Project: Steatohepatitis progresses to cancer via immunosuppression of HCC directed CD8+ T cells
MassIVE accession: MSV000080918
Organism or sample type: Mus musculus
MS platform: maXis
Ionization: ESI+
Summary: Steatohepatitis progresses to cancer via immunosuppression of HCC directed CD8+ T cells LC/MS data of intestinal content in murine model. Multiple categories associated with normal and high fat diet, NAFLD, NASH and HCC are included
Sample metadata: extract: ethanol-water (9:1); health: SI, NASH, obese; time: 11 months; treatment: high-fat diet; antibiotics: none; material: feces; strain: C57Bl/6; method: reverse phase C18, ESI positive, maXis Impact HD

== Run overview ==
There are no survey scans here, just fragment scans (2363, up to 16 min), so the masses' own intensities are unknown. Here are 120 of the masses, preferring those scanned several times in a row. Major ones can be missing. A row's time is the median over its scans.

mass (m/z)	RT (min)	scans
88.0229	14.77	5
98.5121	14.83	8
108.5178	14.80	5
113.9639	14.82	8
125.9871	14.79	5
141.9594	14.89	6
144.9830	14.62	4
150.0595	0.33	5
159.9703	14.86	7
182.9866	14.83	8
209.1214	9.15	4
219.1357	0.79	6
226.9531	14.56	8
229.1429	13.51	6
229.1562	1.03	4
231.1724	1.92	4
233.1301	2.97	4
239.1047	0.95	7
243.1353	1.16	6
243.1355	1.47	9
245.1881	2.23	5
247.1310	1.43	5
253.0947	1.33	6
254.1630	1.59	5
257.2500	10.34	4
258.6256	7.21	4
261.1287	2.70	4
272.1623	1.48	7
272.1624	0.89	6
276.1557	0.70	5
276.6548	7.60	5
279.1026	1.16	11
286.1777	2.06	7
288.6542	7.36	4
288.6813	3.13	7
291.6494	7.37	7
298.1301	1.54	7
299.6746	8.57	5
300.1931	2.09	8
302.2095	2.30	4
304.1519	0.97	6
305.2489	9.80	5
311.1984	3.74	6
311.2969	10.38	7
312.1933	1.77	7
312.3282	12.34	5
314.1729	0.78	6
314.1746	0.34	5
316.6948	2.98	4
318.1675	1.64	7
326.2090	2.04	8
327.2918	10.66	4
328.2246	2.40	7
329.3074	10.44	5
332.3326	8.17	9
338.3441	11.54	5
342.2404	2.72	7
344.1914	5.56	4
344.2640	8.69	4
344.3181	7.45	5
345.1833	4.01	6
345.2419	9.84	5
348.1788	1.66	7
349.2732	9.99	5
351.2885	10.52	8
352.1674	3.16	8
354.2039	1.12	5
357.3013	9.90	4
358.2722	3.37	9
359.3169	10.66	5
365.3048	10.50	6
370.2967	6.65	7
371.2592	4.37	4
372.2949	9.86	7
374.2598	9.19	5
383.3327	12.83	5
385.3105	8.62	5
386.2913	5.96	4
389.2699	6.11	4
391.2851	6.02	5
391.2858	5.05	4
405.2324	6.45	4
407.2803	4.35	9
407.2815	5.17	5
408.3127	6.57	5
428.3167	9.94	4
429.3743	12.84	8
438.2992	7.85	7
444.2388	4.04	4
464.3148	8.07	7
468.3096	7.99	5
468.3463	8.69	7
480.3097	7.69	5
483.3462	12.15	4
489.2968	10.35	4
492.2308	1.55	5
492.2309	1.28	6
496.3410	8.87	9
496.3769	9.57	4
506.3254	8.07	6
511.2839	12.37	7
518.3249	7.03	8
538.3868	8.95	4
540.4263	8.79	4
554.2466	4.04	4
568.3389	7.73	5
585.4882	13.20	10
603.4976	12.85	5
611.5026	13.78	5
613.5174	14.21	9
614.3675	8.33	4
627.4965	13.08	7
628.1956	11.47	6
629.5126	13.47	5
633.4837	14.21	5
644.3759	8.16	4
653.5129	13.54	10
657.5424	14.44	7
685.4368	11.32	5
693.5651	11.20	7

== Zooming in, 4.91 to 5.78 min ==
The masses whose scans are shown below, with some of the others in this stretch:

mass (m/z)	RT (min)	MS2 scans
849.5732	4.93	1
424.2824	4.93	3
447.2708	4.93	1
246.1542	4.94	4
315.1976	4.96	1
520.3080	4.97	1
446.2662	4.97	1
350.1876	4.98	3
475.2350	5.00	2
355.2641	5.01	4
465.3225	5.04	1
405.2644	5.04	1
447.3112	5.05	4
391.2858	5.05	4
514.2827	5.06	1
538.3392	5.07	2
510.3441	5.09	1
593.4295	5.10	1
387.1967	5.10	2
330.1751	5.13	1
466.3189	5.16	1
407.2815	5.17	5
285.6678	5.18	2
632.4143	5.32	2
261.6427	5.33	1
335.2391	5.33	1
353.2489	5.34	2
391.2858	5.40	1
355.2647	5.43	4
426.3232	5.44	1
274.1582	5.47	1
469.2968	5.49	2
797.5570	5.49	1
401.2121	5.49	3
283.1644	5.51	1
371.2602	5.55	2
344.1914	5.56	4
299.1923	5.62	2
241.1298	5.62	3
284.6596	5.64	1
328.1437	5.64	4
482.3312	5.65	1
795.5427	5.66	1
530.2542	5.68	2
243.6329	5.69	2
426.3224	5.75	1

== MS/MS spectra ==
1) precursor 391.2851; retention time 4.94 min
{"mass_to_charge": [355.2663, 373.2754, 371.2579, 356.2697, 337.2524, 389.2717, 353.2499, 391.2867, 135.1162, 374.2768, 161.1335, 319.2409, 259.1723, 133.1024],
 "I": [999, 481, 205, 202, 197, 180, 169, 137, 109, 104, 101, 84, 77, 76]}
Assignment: The ion is C24H39O4+. Estimated probability 1.00. Class: Steroids and steroid derivatives.

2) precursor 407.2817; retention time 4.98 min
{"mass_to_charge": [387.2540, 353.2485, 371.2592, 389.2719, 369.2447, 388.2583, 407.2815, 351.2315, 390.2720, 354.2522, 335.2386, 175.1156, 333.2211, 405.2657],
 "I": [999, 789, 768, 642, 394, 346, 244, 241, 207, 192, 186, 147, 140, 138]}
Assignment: Peaks explained: 389.2719 C24H37O4+, 371.2592 C24H35O3+, 353.2485 C24H33O2+, 335.2386 C24H31O+. Likely formula C24H38O5 ([M+H]+, ion C24H39O5+). Estimated probability 0.89. Class: Steroids and steroid derivatives.

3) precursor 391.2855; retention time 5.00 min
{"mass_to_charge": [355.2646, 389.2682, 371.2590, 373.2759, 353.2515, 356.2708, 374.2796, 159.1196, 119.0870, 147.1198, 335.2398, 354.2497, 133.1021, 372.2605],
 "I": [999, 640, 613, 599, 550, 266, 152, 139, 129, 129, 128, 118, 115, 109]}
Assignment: Assigned product ions: 373.2759 C24H37O3+, 355.2646 C24H35O2+, 133.1021 C10H13+, 119.0870 C9H11+. The ion is C24H39O4+.

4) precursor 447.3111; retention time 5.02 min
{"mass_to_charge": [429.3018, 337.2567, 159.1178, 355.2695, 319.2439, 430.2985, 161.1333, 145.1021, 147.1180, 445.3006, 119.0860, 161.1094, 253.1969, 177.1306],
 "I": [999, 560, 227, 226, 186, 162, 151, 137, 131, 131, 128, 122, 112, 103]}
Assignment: Fragments: 429.3018 C27H41O4+, 337.2567 C24H33O+. The ion is C27H43O5+. Estimated probability 0.96. Class: Steroids and steroid derivatives.

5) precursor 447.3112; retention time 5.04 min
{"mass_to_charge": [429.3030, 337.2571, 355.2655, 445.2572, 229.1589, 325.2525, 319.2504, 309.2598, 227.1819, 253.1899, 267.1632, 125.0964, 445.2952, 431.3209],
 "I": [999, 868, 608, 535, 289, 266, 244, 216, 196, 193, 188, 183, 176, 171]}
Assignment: Assigned ions: 429.3030 C27H41O4+, 355.2655 C24H35O2+, 337.2571 C24H33O+, 229.1589 C16H21O+. Best ion formula, uncertain: C27H43O5+. Estimated probability 0.79. Class: Steroids and steroid derivatives.

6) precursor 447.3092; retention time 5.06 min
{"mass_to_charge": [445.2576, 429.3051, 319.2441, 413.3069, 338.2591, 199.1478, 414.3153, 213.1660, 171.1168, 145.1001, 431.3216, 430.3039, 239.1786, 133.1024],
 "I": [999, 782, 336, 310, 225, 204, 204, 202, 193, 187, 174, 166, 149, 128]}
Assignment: Best ion formula, uncertain: C27H43O5+. A better scan would help confirm this. Estimated probability 0.78.

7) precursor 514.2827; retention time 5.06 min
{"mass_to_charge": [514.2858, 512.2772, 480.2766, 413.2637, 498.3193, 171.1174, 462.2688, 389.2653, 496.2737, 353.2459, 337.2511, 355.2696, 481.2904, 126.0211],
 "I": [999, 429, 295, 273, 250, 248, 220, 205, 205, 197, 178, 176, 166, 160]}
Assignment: Precursor loses H2O to 496.2737.

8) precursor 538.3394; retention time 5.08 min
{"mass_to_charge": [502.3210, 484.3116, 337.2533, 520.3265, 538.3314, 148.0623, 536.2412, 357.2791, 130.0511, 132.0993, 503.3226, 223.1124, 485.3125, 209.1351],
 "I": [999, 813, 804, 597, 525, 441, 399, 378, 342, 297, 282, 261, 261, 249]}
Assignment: Precursor loses H2O to 520.3265, 2 H2O to 502.3210, 3 H2O to 484.3116.

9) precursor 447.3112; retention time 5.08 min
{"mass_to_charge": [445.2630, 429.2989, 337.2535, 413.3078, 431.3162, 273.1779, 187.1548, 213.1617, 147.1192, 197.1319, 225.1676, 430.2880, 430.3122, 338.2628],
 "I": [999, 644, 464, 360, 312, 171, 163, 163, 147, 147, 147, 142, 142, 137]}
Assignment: Best ion formula, uncertain: C27H43O5+. A better scan would help confirm this.

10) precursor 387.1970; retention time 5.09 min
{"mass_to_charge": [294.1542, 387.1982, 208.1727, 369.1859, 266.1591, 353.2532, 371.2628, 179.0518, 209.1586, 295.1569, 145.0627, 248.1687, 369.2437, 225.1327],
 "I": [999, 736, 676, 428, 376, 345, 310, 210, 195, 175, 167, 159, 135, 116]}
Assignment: Candidate ion formulas, none certain: C18H31N2O5S+ 0.17. Precursor loses H2O to 369.1859.

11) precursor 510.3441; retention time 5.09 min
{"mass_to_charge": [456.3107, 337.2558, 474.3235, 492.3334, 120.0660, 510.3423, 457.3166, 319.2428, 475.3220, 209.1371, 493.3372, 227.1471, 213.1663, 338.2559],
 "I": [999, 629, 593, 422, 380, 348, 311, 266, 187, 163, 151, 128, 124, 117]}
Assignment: Fragments: 456.3107 C28H42NO4+, 337.2558 C17H37O6+. Tentative: Thr-CA (C28H47NO7, [M+H]+), CC(O)C(NC(=O)CCC(C)C1CCC2C3C(O)CC4CC(O)CCC4(C)C3CC(O)C12C)C(=O)O, or a close isomer. Ambiguous: Thr-bMCA (CC(O)C(NC(=O)CCC(C)C1CCC2C3C(O)C(O)C4CC(O)CCC4(C)C3CCC12C)C(=O)O) fits too.

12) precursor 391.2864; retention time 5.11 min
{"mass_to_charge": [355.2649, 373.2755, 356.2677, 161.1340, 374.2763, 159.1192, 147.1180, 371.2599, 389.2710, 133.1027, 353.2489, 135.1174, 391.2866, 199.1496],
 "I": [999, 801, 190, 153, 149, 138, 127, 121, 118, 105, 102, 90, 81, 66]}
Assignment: Assigned ions: 373.2755 C24H37O3+, 355.2649 C24H35O2+, 161.1340 C12H17+. The ion is C24H39O4+. Estimated probability 1.00. Class: Steroids and steroid derivatives.

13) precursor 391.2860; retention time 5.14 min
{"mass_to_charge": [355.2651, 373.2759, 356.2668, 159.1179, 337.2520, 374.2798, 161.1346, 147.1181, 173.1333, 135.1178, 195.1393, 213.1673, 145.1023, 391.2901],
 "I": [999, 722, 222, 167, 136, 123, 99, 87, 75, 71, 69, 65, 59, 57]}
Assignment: Assigned product ions: 373.2759 C24H37O3+, 355.2651 C24H35O2+, 337.2520 C24H33O+, 159.1179 C12H15+. The ion is C24H39O4+. Estimated probability 1.00. Class: Steroids and steroid derivatives.

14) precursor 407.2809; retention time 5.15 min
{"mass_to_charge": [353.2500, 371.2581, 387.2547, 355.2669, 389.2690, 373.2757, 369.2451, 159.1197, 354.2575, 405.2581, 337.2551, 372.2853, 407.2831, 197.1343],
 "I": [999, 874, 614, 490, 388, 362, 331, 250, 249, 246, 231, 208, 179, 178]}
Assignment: Assigned product ions: 371.2581 C24H35O3+, 353.2500 C24H33O2+. The ion is C24H39O5+. Estimated probability 1.00. Class: Steroids and steroid derivatives.

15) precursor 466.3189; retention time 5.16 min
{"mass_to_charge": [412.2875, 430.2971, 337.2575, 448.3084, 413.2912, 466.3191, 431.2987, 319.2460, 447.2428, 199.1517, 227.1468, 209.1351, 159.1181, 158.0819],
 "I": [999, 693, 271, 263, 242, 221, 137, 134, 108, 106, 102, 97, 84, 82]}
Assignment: Neutral losses: H2O (water) to 448.3084, H4O2 (two waters) to 430.2971. Level 3: C26H43NO6 | [M+H]+ | glycocholic acid or isomer | C1(O)CC2CC(O)CCC2(C)C2CC(O)C3(C)C(C(C)CCC(O)=NCC(=O)O)CCC3C12. Compound class: Steroids and steroid derivatives.

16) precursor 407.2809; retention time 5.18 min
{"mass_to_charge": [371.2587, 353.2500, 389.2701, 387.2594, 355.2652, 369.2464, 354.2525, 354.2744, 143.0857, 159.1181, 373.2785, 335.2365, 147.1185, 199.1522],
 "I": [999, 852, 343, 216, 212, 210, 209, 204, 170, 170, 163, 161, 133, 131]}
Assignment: Peaks explained: 389.2701 C24H37O4+, 371.2587 C24H35O3+, 353.2500 C24H33O2+. The ion is C24H39O5+. Estimated probability 1.00. Class: Steroids and steroid derivatives.

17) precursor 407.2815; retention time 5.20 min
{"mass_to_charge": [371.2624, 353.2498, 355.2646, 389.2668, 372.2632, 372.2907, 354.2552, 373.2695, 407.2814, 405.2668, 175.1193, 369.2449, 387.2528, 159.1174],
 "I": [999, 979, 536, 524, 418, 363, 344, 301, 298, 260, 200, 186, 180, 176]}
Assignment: Assigned ions: 389.2668 C24H37O4+, 371.2624 C24H35O3+, 353.2498 C24H33O2+, 159.1174 C12H15+. Likely formula C24H38O5 ([M+H]+, ion C24H39O5+). Estimated probability 0.74. Class: Steroids and steroid derivatives.
Structure candidates for C24H38O5 [M+H]+, most likely first:
0.23 3-Dehydrocholic acid, CC(CCC(=O)O)C1CCC2C3C(O)CC4CC(=O)CCC4(C)C3CC(O)C12C
0.77 not listed

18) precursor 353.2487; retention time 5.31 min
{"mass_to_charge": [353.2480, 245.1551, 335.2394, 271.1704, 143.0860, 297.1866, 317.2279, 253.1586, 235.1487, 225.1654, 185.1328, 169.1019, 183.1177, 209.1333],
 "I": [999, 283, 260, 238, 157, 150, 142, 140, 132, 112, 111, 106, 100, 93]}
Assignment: Assigned ions: 335.2394 C24H31O+, 271.1704 C18H23O2+, 245.1551 C16H21O2+. The ion is C24H33O2+. Estimated probability 1.00. Class: Steroids and steroid derivatives.

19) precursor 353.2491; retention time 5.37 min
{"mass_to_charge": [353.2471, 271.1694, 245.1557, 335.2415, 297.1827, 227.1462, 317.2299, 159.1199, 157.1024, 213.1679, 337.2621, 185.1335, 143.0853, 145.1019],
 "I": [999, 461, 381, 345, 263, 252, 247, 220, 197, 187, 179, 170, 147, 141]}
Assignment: Fragment formulas: 271.1694 C18H23O2+, 245.1557 C16H21O2+. The ion is C24H33O2+. May be an in-source fragment. Estimated probability 1.00.

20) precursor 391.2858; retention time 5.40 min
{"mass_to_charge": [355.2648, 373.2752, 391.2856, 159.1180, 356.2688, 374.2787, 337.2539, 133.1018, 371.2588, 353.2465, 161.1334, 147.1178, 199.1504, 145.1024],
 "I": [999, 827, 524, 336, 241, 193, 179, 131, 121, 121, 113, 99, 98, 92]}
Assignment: Assigned product ions: 373.2752 C24H37O3+, 355.2648 C24H35O2+. The ion is C24H39O4+. Estimated probability 1.00. Class: Steroids and steroid derivatives.

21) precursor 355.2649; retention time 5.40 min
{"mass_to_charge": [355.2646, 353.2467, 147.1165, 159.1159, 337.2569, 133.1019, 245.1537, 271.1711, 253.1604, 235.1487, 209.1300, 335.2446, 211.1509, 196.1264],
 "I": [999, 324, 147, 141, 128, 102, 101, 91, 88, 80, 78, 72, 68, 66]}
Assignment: Fragment formulas: 337.2569 C24H33O+, 271.1711 C18H23O2+, 245.1537 C16H21O2+, 159.1159 C12H15+, 147.1165 C11H15+, 133.1019 C10H13+. The ion is C24H35O2+. Estimated probability 1.00. Class: Steroids and steroid derivatives. May be an in-source fragment.

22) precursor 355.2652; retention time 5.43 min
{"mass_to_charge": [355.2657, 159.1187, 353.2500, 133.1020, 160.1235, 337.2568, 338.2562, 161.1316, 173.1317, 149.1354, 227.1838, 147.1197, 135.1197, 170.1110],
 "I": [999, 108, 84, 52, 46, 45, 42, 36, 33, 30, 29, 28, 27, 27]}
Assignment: Fragments: 159.1187 C12H15+, 133.1020 C10H13+. The ion is C24H35O2+. May be an in-source fragment. Estimated probability 0.98.

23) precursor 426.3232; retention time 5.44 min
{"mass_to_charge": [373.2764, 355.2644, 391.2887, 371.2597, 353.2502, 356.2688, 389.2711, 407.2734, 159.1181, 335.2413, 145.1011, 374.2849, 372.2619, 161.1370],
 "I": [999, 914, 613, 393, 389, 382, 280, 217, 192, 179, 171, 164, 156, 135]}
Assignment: Fragments: 391.2887 C24H39O4+, 373.2764 C24H37O3+, 355.2644 C24H35O2+, 159.1181 C12H15+. Likely formula C24H40O5 ([M+NH4]+, ion C24H44NO5+). Estimated probability 0.95. Class: Steroids and steroid derivatives.
Structure candidates for C24H40O5 [M+NH4]+, most likely first:
0.13 Muricholic acid, CC(CCC(=O)O)C1CCC2C3C(O)C(O)C4CC(O)CCC4(C)C3CCC12C
0.05 3alpha,11beta,12beta-Trihydroxy-5beta-cholan-24-oic Acid, CC(CCC(=O)O)C1CCC2C3CCC4CC(O)CCC4(C)C3C(O)C(O)C12C
0.04 3a,4b,12a-Trihydroxy-5b-cholanoic acid, CC(CCC(=O)O)C1CCC2C3CCC4C(O)C(O)CCC4(C)C3CC(O)C12C
0.04 avicholic acid, CC(CCC(=O)O)C1C(O)CC2C3C(O)CC4CC(O)CCC4(C)C3CCC21C
0.04 1beta,3alpha,7alpha-Trihydroxy-5beta-cholan-24-oic Acid, CC(CCC(=O)O)C1CCC2C3C(O)CC4CC(O)CC(O)C4(C)C3CCC12C
0.70 not listed

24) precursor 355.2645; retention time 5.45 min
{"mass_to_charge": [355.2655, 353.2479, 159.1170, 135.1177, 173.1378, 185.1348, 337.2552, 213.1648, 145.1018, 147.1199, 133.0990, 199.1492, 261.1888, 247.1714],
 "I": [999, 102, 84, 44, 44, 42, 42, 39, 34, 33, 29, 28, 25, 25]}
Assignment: Fragment formulas: 337.2552 C24H33O+, 185.1348 C14H17+, 159.1170 C12H15+, 135.1177 C10H15+. Best ion formula, uncertain: C24H35O2+. May be an in-source fragment. Estimated probability 0.89.

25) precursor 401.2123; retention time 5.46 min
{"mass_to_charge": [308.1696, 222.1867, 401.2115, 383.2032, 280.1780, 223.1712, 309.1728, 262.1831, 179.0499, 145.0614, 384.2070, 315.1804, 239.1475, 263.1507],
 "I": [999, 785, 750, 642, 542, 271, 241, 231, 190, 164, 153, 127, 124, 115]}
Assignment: Fragment formulas: 383.2032 C19H31N2O4S+, 308.1696 C17H26NO2S+, 222.1867 C14H24NO+. Likely formula C19H32N2O5S ([M+H]+, ion C19H33N2O5S+). Estimated probability 0.79.

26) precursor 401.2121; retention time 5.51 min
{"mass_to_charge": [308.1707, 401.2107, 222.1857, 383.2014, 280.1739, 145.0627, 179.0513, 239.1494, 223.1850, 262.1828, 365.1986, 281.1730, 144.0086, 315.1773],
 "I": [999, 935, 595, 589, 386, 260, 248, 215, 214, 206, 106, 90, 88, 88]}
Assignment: Fragments: 383.2014 C19H31N2O4S+, 308.1707 C17H26NO2S+, 222.1857 C14H24NO+. Likely formula C19H32N2O5S ([M+H]+, ion C19H33N2O5S+). Estimated probability 0.78.

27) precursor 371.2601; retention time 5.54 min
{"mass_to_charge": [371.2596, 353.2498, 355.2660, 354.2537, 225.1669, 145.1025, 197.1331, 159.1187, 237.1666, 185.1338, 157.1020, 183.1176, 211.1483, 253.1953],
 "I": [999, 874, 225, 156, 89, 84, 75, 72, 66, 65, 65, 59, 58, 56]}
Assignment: Assigned product ions: 353.2498 C24H33O2+, 225.1669 C17H21+, 197.1331 C15H17+, 145.1025 C11H13+. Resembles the [M+H-2H2O]+ spectrum of cholic acid (CC(CCC(=O)O)C1CCC2C3C(O)CC4CC(O)CCC4(C)C3CC(O)C12C, m/z 373.2737); the precursor differs by -H2. That gives C24H35O3+. Treat the relationship as a lead only.

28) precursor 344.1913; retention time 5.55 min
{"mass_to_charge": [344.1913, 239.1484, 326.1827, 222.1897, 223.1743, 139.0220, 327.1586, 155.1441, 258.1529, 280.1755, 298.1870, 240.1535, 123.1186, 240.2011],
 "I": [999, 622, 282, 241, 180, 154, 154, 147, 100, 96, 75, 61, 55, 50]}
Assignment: Fragments: 326.1827 C17H28NO3S+, 239.1484 C14H23OS+. Likely formula C17H29NO4S ([M+H]+, ion C17H30NO4S+). Estimated probability 0.76.

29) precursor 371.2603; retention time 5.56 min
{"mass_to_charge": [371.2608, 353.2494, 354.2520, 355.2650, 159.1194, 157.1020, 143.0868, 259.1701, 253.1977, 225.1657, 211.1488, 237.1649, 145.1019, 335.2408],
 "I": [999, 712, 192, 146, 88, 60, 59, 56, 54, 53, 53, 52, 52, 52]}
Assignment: Fragment formulas: 353.2494 C24H33O2+, 259.1701 C17H23O2+, 157.1020 C12H13+, 143.0868 C11H11+. Level 3: related to the [M+H-2H2O]+ ion of cholic acid, CC(CCC(=O)O)C1CCC2C3C(O)CC4CC(O)CCC4(C)C3CC(O)C12C, with -H2 (-2.0157 Da). That gives C24H35O3+. The formula is firmer than the structure.

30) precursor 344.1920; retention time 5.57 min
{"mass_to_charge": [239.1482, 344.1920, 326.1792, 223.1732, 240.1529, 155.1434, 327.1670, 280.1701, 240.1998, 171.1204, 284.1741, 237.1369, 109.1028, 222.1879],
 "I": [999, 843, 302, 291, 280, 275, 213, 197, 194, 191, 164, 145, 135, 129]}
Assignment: Likely formula C17H29NO4S ([M+H]+, ion C17H30NO4S+). A better scan would help confirm this. Estimated probability 0.76.

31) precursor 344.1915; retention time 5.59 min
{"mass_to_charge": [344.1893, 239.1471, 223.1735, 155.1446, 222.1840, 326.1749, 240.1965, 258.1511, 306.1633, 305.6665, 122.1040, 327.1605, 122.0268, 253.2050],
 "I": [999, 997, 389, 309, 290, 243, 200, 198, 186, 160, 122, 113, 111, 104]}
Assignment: Likely formula C17H29NO4S ([M+H]+, ion C17H30NO4S+). A better scan would help confirm this. Estimated probability 0.76.

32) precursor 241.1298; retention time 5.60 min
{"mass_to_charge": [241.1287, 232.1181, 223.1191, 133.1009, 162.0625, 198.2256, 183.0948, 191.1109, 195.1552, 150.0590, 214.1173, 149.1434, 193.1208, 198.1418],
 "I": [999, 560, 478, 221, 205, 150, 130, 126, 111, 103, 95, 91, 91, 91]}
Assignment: Precursor loses H2O to 223.1191, HCN to 214.1173.

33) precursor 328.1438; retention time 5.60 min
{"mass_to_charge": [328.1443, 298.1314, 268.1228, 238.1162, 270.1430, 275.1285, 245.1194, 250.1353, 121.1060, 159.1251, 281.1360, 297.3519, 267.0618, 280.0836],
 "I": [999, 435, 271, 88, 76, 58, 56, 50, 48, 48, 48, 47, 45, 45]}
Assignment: Precursor loses CH2O to 298.1314, C2H4O2 to 268.1228.

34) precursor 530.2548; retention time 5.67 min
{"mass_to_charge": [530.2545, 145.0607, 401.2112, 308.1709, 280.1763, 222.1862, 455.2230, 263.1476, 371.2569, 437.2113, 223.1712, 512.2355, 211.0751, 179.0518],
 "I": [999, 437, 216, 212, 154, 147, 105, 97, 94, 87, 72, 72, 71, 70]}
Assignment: Precursor loses C2H5NO2 to 455.2230, C5H7NO3 to 401.2112.

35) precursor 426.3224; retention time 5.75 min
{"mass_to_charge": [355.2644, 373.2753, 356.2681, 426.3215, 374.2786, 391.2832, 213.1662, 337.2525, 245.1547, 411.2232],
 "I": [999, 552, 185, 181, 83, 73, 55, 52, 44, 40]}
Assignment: Fragment formulas: 391.2832 C24H39O4+, 373.2753 C24H37O3+, 355.2644 C24H35O2+. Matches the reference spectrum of cholic acid. Formula C24H40O5, ion [M+NH4]+, structure CC(CCC(=O)O)C1CCC2C3C(O)CC4CC(O)CCC4(C)C3CC(O)C12C.

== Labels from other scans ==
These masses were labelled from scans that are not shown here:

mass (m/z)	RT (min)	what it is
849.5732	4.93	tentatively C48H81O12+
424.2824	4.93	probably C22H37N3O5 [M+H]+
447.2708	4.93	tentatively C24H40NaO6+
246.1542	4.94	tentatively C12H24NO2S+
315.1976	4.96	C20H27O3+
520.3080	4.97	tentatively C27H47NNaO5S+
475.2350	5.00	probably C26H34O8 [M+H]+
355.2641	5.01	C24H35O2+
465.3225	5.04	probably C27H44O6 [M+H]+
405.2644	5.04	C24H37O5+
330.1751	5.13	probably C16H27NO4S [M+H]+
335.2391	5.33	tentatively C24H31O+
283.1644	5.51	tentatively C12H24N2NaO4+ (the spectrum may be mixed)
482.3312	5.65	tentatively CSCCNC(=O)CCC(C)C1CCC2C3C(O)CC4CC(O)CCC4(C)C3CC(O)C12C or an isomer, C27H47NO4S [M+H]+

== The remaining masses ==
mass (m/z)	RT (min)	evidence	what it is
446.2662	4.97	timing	probably [M+Na]+ of the molecule that gives 424.2824 (C22H37N3O5)
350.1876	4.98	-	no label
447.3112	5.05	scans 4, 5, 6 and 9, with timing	probably [M+H-H2O]+ of the molecule that gives 465.3225 (C27H44O6)
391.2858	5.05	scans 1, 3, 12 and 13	C24H39O4+
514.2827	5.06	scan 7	no label
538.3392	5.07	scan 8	no label
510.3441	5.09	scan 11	tentatively Thr-CA or an isomer, C28H47NO7 [M+H]+
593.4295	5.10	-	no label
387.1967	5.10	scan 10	no label
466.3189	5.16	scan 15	tentatively glycocholic acid or an isomer, C26H43NO6 [M+H]+
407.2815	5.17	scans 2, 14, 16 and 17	probably C24H38O5 [M+H]+
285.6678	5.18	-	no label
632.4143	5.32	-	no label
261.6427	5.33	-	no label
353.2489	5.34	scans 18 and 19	C24H33O2+
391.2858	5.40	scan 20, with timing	probably [M+H-H2O]+ of the molecule that gives 426.3232 (C24H40O5)
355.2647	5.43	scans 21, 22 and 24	C24H35O2+
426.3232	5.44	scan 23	probably C24H40O5 [M+NH4]+
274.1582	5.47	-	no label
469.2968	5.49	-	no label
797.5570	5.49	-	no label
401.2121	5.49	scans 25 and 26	probably C19H32N2O5S [M+H]+
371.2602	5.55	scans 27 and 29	C24H35O3+
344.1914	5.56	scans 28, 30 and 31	probably C17H29NO4S [M+H]+
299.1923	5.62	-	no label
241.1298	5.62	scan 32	no label
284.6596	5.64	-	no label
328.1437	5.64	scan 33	no label
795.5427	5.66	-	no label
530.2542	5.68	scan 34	no label
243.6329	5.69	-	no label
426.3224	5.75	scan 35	putatively cholic acid, C24H40O5 [M+NH4]+

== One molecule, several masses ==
- At 4.93 min, 2 masses probably come from one molecule, C22H37N3O5: 424.2824 [M+H]+ and 446.2662 [M+Na]+.
- At 5.04 min, 2 masses probably come from one molecule, C27H44O6: 465.3225 [M+H]+ and 447.3112 [M+H-H2O]+.
- At 5.44 min, 2 masses probably come from one molecule, C24H40O5: 426.3232 [M+NH4]+ and 391.2858 [M+H-H2O]+.